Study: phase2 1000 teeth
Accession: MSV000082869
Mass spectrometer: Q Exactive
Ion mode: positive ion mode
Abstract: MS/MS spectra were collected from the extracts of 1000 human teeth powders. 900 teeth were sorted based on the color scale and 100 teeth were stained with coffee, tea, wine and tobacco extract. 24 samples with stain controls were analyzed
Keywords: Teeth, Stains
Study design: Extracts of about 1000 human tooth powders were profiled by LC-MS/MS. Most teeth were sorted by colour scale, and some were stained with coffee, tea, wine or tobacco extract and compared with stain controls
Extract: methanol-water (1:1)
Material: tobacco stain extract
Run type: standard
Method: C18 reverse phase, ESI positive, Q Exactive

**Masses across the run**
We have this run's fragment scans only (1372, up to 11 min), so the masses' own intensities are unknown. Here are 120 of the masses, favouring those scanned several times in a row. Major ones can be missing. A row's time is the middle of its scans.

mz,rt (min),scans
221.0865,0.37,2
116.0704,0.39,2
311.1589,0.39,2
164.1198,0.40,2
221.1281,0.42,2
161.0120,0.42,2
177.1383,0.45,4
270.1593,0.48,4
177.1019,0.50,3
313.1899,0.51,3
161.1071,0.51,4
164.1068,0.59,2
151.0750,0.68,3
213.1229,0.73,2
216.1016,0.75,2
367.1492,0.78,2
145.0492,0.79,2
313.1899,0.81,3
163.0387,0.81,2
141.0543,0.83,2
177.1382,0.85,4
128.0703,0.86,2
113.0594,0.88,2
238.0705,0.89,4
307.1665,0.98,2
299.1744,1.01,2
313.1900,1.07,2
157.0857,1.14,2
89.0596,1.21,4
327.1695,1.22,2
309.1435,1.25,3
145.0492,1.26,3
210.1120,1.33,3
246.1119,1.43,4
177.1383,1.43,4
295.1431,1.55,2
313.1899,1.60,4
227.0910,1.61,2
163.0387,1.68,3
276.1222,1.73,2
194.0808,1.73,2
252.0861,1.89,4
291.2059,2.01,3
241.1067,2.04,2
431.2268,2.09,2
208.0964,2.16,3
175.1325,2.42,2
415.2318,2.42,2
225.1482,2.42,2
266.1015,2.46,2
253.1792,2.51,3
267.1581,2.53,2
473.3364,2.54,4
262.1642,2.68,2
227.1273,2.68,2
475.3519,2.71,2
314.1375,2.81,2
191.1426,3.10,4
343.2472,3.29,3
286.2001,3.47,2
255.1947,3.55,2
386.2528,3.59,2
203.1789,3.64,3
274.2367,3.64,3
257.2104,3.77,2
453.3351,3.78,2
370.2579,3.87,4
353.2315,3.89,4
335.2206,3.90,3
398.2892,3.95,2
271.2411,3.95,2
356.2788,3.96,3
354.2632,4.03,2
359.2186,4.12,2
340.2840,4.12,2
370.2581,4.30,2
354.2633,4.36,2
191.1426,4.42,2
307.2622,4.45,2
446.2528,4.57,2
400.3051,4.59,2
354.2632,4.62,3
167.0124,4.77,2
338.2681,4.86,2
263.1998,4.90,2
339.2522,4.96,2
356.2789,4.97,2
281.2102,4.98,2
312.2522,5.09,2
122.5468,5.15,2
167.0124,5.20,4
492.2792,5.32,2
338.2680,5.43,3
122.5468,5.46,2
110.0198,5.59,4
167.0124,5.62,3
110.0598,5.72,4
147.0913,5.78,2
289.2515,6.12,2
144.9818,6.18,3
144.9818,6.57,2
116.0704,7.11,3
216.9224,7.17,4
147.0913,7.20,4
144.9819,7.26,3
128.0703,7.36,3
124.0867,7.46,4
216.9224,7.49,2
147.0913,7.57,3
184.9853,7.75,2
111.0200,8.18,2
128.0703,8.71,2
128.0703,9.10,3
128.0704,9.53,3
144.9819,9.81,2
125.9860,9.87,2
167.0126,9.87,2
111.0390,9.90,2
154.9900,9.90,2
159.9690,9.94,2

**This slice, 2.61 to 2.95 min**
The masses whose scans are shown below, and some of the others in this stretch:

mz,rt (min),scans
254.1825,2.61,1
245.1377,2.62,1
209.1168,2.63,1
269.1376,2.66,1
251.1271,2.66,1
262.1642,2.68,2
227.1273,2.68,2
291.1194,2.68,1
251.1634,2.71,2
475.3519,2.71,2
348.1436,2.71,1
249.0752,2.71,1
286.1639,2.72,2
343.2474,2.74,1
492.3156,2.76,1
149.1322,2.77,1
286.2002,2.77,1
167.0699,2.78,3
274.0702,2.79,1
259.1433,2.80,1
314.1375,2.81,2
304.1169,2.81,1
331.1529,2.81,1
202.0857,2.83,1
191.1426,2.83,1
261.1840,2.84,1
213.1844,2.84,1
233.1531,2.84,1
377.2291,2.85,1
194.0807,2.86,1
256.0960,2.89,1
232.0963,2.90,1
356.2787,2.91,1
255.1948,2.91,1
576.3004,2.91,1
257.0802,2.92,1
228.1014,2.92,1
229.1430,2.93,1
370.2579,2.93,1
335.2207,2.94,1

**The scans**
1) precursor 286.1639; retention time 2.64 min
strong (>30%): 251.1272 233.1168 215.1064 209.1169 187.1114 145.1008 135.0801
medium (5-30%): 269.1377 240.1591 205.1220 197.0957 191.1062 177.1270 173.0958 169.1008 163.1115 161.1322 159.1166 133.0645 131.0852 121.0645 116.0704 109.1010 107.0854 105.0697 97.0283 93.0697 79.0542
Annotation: Ion formula C14H24NO5+; adduct and structure open. Estimated probability 0.96.
Annotated peaks:
  269.1377 C14H21O5+
  251.1272 C14H19O4+
  240.1591 C13H22NO3+
  233.1168 C14H17O3+
  215.1064 C14H15O2+
  209.1169 C12H17O3+
  205.1220 C13H17O2+
  197.0957 C14H13O+
  191.1062 C12H15O2+
  187.1114 C13H15O+
  177.1270 C12H17O+
  173.0958 C12H13O+
  169.1008 C13H13+
  163.1115 C11H15O+
  161.1322 C12H17+
  159.1166 C12H15+
  145.1008 C11H13+
  135.0801 C9H11O+
  133.0645 C9H9O+
  131.0852 C10H11+
  121.0645 C8H9O+
  109.1010 C8H13+
  107.0854 C8H11+
  105.0697 C8H9+
  97.0283 C5H5O2+
  93.0697 C7H9+
  79.0542 C6H7+

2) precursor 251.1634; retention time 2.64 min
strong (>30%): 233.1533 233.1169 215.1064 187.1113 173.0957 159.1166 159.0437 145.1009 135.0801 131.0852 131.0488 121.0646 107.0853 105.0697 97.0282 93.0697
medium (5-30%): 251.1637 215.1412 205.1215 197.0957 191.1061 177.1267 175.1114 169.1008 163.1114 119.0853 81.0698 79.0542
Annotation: Ion C15H23O3+, likely [M+H]+ of C15H22O3; structure open. Estimated probability 0.84.
Annotated peaks:
  251.1637 C15H23O3+ (precursor)
  233.1533 C15H21O2+
  205.1215 C13H17O2+
  191.1061 C12H15O2+
  187.1113 C13H15O+
  177.1267 C12H17O+
  175.1114 C12H15O+
  173.0957 C12H13O+
  169.1008 C13H13+
  163.1114 C11H15O+
  159.1166 C12H15+
  145.1009 C11H13+
  135.0801 C9H11O+
  131.0852 C10H11+
  131.0488 C9H7O+
  121.0646 C8H9O+
  119.0853 C9H11+
  107.0853 C8H11+
  105.0697 C8H9+
  97.0282 C5H5O2+
  93.0697 C7H9+
  81.0698 C6H9+
  79.0542 C6H7+

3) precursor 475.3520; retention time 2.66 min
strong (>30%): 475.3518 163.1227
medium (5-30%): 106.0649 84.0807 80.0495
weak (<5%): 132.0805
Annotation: Ion formula C28H47N2O4+; adduct and structure open. Estimated probability 0.92.
Annotated peaks:
  475.3518 C28H47N2O4+ (precursor)
  163.1227 C10H15N2+
  132.0805 C9H10N+
  106.0649 C7H8N+
  84.0807 C5H10N+
  80.0495 C5H6N+

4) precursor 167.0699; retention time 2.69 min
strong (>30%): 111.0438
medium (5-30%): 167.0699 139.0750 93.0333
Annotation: [M+H]+ of C9H10O3, probably 3-Ethoxy-4-hydroxybenzaldehyde, CCOc1cc(C=O)ccc1O. Estimated probability 0.76.
Ranked candidates for C9H10O3 [M+H]+:
  0.76 3-Ethoxy-4-hydroxybenzaldehyde, CCOc1cc(C=O)ccc1O
  0.24 not listed
Annotated peaks:
  167.0699 C9H11O3+ (precursor)
  139.0750 C8H11O2+
  111.0438 C6H7O2+
  93.0333 C6H5O+

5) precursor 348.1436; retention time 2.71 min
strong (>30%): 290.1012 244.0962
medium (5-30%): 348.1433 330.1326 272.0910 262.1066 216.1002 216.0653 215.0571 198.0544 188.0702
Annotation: Ion C18H22NO6+, likely [M+H]+ of C18H21NO6; structure open. Estimated probability 0.95.
Annotated peaks:
  348.1433 C18H22NO6+ (precursor)
  330.1326 C18H20NO5+
  290.1012 C15H16NO5+
  272.0910 C15H14NO4+
  262.1066 C14H16NO4+
  244.0962 C14H14NO3+
  216.0653 C12H10NO3+
  215.0571 C12H9NO3+•
  198.0544 C12H8NO2+
  188.0702 C11H10NO2+

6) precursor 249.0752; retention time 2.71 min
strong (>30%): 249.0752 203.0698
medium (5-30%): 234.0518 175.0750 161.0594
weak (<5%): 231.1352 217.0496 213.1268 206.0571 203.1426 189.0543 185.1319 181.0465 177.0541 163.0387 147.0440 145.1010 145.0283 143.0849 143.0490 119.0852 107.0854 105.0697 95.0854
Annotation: Ion C13H13O5+, likely [M+H]+ of C13H12O5; structure open. Estimated probability 0.91.
Annotated peaks:
  249.0752 C13H13O5+ (precursor)
  234.0518 C12H10O5+•
  217.0496 C12H9O4+
  203.0698 C12H11O3+
  189.0543 C11H9O3+
  177.0541 C10H9O3+
  175.0750 C11H11O2+
  163.0387 C9H7O3+
  161.0594 C10H9O2+
  147.0440 C9H7O2+
  145.0283 C9H5O2+
  143.0849 C11H11+
  143.0490 C10H7O+
  119.0852 C9H11+
  105.0697 C8H9+

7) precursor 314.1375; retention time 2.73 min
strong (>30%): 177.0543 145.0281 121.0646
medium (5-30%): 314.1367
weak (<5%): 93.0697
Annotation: C18H19NO4, seen as [M+H]+. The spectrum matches feruloyltyramine, COc1cc(C=CC(=O)NCCc2ccc(O)cc2)ccc1O (MSI level 2).
Annotated peaks:
  314.1367 C18H20NO4+ (precursor)
  177.0543 C10H9O3+ feruloyl acylium
  145.0281 C9H5O2+
  121.0646 C8H9O+ from *CCc1ccc(O)cc1
  93.0697 C7H9+

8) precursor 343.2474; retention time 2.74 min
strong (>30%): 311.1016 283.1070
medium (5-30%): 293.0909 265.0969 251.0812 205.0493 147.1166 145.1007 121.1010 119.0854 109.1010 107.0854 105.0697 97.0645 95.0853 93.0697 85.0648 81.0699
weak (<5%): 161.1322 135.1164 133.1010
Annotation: Small ions: 121.1010 C9H13+, 119.0854 C9H11+, 109.1010 C8H13+, 107.0854 C8H11+, 105.0697 C8H9+, 97.0645 C6H9O+, 95.0853 C7H11+, 93.0697 C7H9+, 85.0648 C5H9O+, 81.0699 C6H9+.

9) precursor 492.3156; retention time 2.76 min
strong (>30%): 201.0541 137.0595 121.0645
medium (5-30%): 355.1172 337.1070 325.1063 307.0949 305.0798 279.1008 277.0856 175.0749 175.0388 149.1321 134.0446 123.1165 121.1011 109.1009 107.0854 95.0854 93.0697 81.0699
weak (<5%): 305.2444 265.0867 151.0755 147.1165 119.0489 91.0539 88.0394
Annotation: Small ions: 149.1321 C11H17+, 137.0595 C8H9O2+, 123.1165 C9H15+, 121.1011 C9H13+, 121.0645 C8H9O+, 109.1009 C8H13+, 107.0854 C8H11+, 95.0854 C7H11+, 93.0697 C7H9+, 81.0699 C6H9+.

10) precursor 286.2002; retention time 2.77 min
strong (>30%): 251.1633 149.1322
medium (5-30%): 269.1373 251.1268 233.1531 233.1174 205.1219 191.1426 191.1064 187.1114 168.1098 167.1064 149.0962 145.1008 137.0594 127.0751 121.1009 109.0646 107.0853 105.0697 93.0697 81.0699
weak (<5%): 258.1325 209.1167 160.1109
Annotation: Tentative composition C15H28NO4+. Estimated probability 0.85.
Annotated peaks:
  251.1633 C15H23O3+
  233.1531 C15H21O2+
  209.1167 C12H17O3+
  205.1219 C13H17O2+
  191.1426 C13H19O+
  191.1064 C12H15O2+
  187.1114 C13H15O+
  167.1064 C10H15O2+
  149.1322 C11H17+
  149.0962 C10H13O+
  145.1008 C11H13+
  137.0594 C8H9O2+
  127.0751 C7H11O2+
  121.1009 C9H13+
  109.0646 C7H9O+
  107.0853 C8H11+
  105.0697 C8H9+
  93.0697 C7H9+
  81.0699 C6H9+

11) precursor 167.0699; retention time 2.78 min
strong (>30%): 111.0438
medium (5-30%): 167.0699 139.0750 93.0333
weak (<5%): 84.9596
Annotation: [M+H]+ of C9H10O3, probably 3-Ethoxy-4-hydroxybenzaldehyde, CCOc1cc(C=O)ccc1O. Estimated probability 0.76. Class: Organooxygen compounds.
Ranked candidates for C9H10O3 [M+H]+:
  0.76 3-Ethoxy-4-hydroxybenzaldehyde, CCOc1cc(C=O)ccc1O
  0.24 not listed
Annotated peaks:
  167.0699 C9H11O3+ (precursor)
  139.0750 C8H11O2+
  111.0438 C6H7O2+
  93.0333 C6H5O+

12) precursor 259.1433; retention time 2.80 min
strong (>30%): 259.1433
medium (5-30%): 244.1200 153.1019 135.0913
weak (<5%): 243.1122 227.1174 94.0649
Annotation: Ion C15H19N2O2+, likely [M+H]+ of C15H18N2O2; structure open. Estimated probability 0.96. Class: Phenols.
Ranked candidates for C15H18N2O2 [M+H]+:
  0.13 COc1cc(Cc2nc(C)c(C)nc2C)ccc1O (in silico)
  0.04 COc1ccc(Cc2nc(C)c(C)nc2C)cc1O (in silico)
  0.83 not listed
Annotated peaks:
  259.1433 C15H19N2O2+ (precursor)
  244.1200 C14H16N2O2+•
  243.1122 C14H15N2O2+
  227.1174 C14H15N2O+
  153.1019 C8H13N2O+
  135.0913 C8H11N2+
  94.0649 C6H8N+

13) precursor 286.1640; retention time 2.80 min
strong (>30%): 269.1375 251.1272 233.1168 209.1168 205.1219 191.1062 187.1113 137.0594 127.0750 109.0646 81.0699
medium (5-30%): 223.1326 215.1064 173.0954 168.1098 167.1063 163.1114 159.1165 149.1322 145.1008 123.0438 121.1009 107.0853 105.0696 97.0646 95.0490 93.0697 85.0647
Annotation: Ion C14H24NO5+, likely [M+NH4]+ of C14H20O5; structure open. Estimated probability 0.99.
Annotated peaks:
  269.1375 C14H21O5+
  251.1272 C14H19O4+
  233.1168 C14H17O3+
  223.1326 C13H19O3+
  215.1064 C14H15O2+
  209.1168 C12H17O3+
  205.1219 C13H17O2+
  191.1062 C12H15O2+
  187.1113 C13H15O+
  173.0954 C12H13O+
  167.1063 C10H15O2+
  163.1114 C11H15O+
  159.1165 C12H15+
  149.1322 C11H17+
  145.1008 C11H13+
  137.0594 C8H9O2+
  127.0750 C7H11O2+
  123.0438 C7H7O2+
  121.1009 C9H13+
  109.0646 C7H9O+
  107.0853 C8H11+
  105.0696 C8H9+
  97.0646 C6H9O+
  95.0490 C6H7O+
  93.0697 C7H9+
  85.0647 C5H9O+
  81.0699 C6H9+

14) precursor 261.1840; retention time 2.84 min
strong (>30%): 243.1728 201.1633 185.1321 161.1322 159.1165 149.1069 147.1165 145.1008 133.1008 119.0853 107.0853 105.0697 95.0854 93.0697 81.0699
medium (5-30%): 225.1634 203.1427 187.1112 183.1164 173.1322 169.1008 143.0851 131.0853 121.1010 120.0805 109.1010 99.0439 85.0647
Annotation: Losses from the precursor: H2O to 243.1728, 2 H2O to 225.1634, C2H4O2 to 201.1633. Small ions: 173.1322 C13H17+, 161.1322 C12H17+, 159.1165 C12H15+, 147.1165 C11H15+, 145.1008 C11H13+, 143.0851 C11H11+, 133.1008 C10H13+, 131.0853 C10H11+, 121.1010 C9H13+, 119.0853 C9H11+, 109.1010 C8H13+, 107.0853 C8H11+, 105.0697 C8H9+, 99.0439 C5H7O2+, 95.0854 C7H11+, 93.0697 C7H9+, 85.0647 C5H9O+, 81.0699 C6H9+.

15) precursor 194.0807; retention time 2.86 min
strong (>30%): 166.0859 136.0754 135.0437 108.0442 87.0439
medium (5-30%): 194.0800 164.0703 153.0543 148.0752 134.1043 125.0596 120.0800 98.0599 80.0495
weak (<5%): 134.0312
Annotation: Ion formula C10H12NO3+; adduct and structure open. Estimated probability 1.00.
Ranked candidates:
  0.19 4-[2-formyl-5-(hydroxymethyl)pyrrol-1-yl]butanoic acid, O=Cc1ccc(CO)n1CCCC(=O)O as [M+H-H2O]+
  0.04 CCC1C(=O)OCc2ccc(C=O)n21 as [M+H]+
  0.77 not listed
Annotated peaks:
  194.0800 C10H12NO3+ (precursor)
  166.0859 C9H12NO2+
  164.0703 C9H10NO2+
  153.0543 C8H9O3+
  148.0752 C9H10NO+
  136.0754 C8H10NO+
  135.0437 C8H7O2+
  125.0596 C7H9O2+
  120.0800 C8H10N+
  108.0442 C6H6NO+
  98.0599 C5H8NO+
  87.0439 C4H7O2+
  80.0495 C5H6N+

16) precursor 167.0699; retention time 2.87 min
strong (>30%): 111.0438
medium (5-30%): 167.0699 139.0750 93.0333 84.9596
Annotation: [M+H]+ of C9H10O3, probably 3-Ethoxy-4-hydroxybenzaldehyde, CCOc1cc(C=O)ccc1O. Estimated probability 0.76.
Ranked candidates for C9H10O3 [M+H]+:
  0.76 3-Ethoxy-4-hydroxybenzaldehyde, CCOc1cc(C=O)ccc1O
  0.24 not listed
Annotated peaks:
  167.0699 C9H11O3+ (precursor)
  139.0750 C8H11O2+
  111.0438 C6H7O2+
  93.0333 C6H5O+

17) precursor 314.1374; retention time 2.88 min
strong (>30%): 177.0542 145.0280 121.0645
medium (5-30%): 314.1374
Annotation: Putatively feruloyltyramine (C18H19NO4, [M+H]+): COc1cc(C=CC(=O)NCCc2ccc(O)cc2)ccc1O.
Annotated peaks:
  314.1374 C18H20NO4+ (precursor)
  177.0542 C10H9O3+ feruloyl acylium
  145.0280 C9H5O2+
  121.0645 C8H9O+ from *CCc1ccc(O)cc1

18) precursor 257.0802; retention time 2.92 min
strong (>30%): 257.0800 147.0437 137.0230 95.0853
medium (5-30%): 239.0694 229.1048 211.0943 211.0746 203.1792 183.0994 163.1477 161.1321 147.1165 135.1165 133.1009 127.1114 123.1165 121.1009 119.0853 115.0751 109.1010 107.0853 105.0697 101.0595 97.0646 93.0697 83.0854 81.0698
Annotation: Ion formula C15H13O4+; adduct and structure open.

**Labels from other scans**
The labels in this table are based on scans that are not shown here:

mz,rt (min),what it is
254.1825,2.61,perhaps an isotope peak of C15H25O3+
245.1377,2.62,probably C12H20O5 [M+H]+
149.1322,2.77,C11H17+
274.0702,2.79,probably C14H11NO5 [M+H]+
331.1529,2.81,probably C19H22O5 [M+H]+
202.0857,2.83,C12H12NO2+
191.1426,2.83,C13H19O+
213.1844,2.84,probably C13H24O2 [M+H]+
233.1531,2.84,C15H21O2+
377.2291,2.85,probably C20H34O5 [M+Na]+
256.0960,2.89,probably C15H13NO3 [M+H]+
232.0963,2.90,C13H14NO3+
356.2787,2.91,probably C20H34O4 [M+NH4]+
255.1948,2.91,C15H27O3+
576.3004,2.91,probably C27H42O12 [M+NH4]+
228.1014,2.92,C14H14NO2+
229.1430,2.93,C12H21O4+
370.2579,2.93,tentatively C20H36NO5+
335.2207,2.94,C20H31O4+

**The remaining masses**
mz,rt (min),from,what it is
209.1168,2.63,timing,probably [M+H-2H2O]+ of the molecule that gives 245.1377 (C12H20O5)
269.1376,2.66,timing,probably [M+H]+ of the molecule that gives 286.1639 (C14H20O5)
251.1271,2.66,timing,probably [M+H-H2O]+ of the molecule that gives 286.1639 (C14H20O5)
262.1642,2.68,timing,probably [M+NH4]+ of the molecule that gives 245.1377 (C12H20O5)
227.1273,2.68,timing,probably [M+H-H2O]+ of the molecule that gives 245.1377 (C12H20O5)
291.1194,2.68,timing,probably [M+Na]+ of the molecule that gives 286.1639 (C14H20O5)
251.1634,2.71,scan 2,probably C15H22O3 [M+H]+
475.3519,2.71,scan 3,C28H47N2O4+
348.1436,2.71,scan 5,probably C18H21NO6 [M+H]+
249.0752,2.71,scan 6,probably C13H12O5 [M+H]+
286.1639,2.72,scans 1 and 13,probably C14H20O5 [M+NH4]+
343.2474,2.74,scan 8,unknown
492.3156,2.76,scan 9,unknown
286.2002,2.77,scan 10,tentatively C15H28NO4+
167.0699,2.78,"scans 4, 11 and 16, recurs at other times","likely 3-Ethoxy-4-hydroxybenzaldehyde, C9H10O3 [M+H]+ (perhaps background, or a peak's tail)"
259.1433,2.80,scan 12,probably C15H18N2O2 [M+H]+
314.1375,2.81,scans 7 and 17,"putatively feruloyltyramine, C18H19NO4 [M+H]+"
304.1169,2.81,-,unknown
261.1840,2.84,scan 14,unknown
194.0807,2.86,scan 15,C10H12NO3+
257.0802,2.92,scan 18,probably C15H13O4+

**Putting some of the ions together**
- At 2.62 min, 4 masses probably come from one molecule, C12H20O5: 245.1377 [M+H]+, 262.1642 [M+NH4]+, 227.1273 [M+H-H2O]+ and 209.1168 [M+H-2H2O]+.
- At 2.72 min, 4 masses probably come from one molecule, C14H20O5: 286.1639 [M+NH4]+, 269.1376 [M+H]+, 291.1194 [M+Na]+ and 251.1271 [M+H-H2O]+.